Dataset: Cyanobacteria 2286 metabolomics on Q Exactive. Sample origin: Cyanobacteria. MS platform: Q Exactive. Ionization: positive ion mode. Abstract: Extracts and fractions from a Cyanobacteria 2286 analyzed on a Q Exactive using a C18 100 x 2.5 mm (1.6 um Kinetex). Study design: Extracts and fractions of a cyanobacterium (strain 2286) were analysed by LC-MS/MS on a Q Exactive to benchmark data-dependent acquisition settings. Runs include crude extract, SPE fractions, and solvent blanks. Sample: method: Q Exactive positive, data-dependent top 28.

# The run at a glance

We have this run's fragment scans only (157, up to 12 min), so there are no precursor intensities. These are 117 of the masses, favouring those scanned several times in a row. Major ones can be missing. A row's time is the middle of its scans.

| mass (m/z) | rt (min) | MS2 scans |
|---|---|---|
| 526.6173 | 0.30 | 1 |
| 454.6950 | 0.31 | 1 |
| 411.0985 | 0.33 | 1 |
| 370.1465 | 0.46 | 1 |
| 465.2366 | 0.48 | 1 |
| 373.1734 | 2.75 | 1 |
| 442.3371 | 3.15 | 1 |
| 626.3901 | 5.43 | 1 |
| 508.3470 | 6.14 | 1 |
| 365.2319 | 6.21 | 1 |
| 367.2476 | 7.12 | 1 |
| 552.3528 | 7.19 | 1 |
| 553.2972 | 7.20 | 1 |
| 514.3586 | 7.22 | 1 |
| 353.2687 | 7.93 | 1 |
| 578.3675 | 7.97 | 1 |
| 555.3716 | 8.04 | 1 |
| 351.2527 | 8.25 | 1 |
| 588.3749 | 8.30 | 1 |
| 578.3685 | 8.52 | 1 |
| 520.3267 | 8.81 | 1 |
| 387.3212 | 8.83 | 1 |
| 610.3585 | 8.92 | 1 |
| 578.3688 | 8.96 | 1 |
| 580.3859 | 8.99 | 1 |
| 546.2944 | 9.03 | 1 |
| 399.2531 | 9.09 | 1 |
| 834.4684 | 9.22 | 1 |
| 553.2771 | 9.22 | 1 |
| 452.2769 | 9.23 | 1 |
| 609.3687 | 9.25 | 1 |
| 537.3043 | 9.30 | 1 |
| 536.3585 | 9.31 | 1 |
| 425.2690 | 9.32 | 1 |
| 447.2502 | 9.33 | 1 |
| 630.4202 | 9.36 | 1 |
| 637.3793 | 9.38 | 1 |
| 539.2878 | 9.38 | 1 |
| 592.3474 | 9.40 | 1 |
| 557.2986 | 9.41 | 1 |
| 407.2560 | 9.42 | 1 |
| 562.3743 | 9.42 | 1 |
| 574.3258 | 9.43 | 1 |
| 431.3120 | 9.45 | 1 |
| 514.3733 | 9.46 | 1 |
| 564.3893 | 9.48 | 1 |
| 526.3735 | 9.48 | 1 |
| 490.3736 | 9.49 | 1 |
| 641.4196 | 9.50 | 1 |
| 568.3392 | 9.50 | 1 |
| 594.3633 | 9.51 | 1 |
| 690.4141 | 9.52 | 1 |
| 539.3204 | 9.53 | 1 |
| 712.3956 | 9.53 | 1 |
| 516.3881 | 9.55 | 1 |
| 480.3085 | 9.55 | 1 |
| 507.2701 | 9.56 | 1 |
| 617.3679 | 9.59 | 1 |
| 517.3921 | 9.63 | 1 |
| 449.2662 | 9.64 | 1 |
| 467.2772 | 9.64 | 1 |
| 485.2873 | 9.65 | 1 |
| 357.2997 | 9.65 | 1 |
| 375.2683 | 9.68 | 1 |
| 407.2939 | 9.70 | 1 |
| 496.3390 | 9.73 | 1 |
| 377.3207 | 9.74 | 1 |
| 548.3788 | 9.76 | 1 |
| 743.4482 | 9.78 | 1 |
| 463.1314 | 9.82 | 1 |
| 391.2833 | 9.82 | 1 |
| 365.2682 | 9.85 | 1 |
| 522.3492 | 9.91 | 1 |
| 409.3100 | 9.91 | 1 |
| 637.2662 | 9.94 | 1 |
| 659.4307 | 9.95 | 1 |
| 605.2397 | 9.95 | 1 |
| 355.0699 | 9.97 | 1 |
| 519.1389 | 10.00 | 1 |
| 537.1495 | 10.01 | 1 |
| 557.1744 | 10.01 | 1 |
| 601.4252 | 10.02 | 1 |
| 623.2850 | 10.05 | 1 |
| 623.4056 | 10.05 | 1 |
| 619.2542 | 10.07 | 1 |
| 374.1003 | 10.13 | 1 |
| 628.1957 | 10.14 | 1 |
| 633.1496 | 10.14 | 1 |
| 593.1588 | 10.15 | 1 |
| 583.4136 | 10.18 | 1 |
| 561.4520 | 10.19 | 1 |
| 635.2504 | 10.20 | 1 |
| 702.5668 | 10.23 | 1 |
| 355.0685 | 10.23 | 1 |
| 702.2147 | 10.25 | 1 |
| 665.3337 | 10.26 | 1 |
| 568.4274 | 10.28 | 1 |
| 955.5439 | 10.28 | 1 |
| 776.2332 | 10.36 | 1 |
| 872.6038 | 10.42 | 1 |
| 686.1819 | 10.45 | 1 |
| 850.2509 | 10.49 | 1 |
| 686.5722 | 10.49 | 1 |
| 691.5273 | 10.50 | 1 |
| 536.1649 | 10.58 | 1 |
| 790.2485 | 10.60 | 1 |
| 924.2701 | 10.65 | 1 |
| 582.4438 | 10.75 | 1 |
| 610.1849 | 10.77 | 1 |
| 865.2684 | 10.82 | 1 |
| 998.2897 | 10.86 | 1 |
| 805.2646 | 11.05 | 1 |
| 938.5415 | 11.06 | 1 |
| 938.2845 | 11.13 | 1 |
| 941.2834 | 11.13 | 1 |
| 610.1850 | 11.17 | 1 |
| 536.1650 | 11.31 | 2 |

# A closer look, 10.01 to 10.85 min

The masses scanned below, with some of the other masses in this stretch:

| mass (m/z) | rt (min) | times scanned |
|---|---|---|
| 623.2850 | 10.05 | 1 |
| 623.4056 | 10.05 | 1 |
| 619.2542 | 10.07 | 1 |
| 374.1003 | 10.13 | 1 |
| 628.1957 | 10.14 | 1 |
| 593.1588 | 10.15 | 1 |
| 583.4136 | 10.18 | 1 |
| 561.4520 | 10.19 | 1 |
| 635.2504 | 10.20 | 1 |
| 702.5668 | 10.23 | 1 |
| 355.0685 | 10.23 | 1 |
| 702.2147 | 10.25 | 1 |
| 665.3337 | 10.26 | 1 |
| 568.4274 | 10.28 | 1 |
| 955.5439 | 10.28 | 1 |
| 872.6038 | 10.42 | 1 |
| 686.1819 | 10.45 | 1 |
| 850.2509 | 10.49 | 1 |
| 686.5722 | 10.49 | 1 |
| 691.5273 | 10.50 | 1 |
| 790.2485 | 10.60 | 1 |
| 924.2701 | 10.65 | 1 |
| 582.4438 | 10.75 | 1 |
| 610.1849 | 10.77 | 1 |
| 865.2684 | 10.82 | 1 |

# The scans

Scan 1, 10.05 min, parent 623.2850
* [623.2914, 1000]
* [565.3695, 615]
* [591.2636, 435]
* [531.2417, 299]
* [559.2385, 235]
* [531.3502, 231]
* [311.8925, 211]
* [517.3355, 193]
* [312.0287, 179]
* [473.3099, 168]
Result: Composition C36H39N4O6+; not identified further. A better scan would help confirm this.

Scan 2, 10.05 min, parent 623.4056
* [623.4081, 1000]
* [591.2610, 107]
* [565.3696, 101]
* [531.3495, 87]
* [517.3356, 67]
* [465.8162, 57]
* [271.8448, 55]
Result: Composition C40H56NaO4+; not identified further. Another ion of the same compound would help confirm this.

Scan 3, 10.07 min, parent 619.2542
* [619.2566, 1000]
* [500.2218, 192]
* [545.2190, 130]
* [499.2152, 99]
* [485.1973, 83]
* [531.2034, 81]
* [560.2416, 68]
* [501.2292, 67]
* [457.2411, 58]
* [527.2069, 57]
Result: Ion C36H35N4O6+, likely [M+H]+ of C36H34N4O6; structure open. (p = 0.83). Class: Tetrapyrroles and derivatives.
Peaks: m/z 527.2069 C33H27N4O3+ | m/z 531.2034 C32H27N4O4+ | m/z 545.2190 C33H29N4O4+ | m/z 619.2566 precursor

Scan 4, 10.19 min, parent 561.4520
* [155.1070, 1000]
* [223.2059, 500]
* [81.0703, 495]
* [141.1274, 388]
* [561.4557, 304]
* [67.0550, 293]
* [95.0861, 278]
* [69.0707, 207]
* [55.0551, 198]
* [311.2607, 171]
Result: Ion formula probably C35H61O5+.
Peaks: m/z 55.0551 C4H7+ | m/z 67.0550 C5H7+ | m/z 69.0707 C5H9+ | m/z 81.0703 C6H9+ | m/z 95.0861 C7H11+ | m/z 141.1274 C9H17O+ | m/z 155.1070 C9H15O2+ | m/z 223.2059 C15H27O+ | m/z 311.2607 C19H35O3+ | m/z 561.4557 precursor

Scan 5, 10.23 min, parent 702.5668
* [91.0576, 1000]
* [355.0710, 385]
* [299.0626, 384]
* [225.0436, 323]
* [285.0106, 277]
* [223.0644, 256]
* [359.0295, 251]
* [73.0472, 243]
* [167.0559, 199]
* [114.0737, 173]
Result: Reads as siloxane background ion. (p = 0.95)

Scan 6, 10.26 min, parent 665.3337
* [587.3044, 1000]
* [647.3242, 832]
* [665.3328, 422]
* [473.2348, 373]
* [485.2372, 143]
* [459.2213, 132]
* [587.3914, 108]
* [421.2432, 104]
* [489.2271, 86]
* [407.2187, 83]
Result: Losses from the precursor: H2O to 647.3242. Tentative formulas, best first: C39H45N4O6+, score 0.20. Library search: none.

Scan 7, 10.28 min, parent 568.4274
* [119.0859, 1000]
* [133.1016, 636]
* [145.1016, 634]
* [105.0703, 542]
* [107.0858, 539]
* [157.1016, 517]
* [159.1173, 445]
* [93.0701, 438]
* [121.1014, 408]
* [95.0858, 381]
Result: Fragments with one fitting formula: 159.1173 C12H15+, 157.1016 C12H13+, 145.1016 C11H13+, 133.1016 C10H13+, 121.1014 C9H13+, 119.0859 C9H11+, 107.0858 C8H11+, 105.0703 C8H9+, 95.0858 C7H11+, 93.0701 C7H9+. Tentative formulas, best first: C38H54N3O+, score 0.09. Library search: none.

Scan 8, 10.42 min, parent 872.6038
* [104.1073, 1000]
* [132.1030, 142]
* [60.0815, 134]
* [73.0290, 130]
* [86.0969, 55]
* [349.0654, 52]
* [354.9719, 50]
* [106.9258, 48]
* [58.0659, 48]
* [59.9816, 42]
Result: Ion formula probably C54H82NO8+.
Peaks: m/z 58.0659 C3H8N+ | m/z 60.0815 C3H10N+ | m/z 73.0290 C3H5O2+ | m/z 86.0969 C5H12N+ | m/z 104.1073 C5H14NO+ | m/z 132.1030 C6H14NO2+

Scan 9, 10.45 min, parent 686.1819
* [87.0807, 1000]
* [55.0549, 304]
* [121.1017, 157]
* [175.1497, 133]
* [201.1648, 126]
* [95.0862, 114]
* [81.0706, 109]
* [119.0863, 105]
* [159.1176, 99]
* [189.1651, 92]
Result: Fragments with one fitting formula: 159.1176 C12H15+, 121.1017 C9H13+, 119.0863 C9H11+, 95.0862 C7H11+, 81.0706 C6H9+, 55.0549 C4H7+. No formula scored well. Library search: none.

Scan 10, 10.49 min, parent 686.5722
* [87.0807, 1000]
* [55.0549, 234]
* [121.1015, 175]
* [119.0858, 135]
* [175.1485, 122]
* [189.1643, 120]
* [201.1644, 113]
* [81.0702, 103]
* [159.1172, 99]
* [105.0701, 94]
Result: Ion formula probably C43H76NO5+. (p = 0.57).
Peaks: m/z 55.0549 C4H7+ | m/z 81.0702 C6H9+ | m/z 87.0807 C5H11O+ | m/z 105.0701 C8H9+ | m/z 119.0858 C9H11+ | m/z 121.1015 C9H13+ | m/z 159.1172 C12H15+ | m/z 175.1485 C13H19+ | m/z 189.1643 C14H21+ | m/z 201.1644 C15H21+

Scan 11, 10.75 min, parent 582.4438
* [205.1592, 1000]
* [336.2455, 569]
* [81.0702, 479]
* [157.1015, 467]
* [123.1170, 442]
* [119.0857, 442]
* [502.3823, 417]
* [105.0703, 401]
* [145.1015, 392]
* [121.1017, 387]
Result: Fragments with one fitting formula: 157.1015 C12H13+, 145.1015 C11H13+, 123.1170 C9H15+, 121.1017 C9H13+, 119.0857 C9H11+, 105.0703 C8H9+, 81.0702 C6H9+. Tentative formulas, best first: C37H61NO2P+, score 0.09. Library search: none.

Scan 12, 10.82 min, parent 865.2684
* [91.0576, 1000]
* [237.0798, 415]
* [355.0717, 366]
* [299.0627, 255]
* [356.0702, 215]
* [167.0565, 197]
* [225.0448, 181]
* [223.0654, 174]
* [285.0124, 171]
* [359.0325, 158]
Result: Reads as siloxane background ion. (p = 0.95)

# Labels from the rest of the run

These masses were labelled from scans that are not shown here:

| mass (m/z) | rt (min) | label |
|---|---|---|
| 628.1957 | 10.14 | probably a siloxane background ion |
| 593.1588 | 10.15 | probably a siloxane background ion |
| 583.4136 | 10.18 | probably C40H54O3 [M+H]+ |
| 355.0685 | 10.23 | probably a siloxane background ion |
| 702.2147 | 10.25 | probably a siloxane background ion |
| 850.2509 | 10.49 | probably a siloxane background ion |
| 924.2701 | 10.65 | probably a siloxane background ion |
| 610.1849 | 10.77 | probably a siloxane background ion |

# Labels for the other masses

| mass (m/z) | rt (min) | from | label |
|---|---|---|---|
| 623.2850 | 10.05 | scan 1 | probably C36H39N4O6+ |
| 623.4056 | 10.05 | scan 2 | probably C40H56NaO4+ |
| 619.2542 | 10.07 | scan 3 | probably C36H34N4O6 [M+H]+ |
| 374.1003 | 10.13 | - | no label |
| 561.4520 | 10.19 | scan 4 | tentatively C35H61O5+ |
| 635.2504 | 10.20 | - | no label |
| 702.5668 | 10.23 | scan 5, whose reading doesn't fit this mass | no label |
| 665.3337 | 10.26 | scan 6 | no label |
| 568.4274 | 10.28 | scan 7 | no label |
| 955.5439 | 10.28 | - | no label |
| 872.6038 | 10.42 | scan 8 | tentatively C54H82NO8+ |
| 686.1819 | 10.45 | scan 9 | no label |
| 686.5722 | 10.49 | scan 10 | tentatively C43H76NO5+ |
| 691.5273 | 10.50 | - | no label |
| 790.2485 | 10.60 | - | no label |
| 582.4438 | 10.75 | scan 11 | no label |
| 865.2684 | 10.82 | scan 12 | probably a siloxane background ion |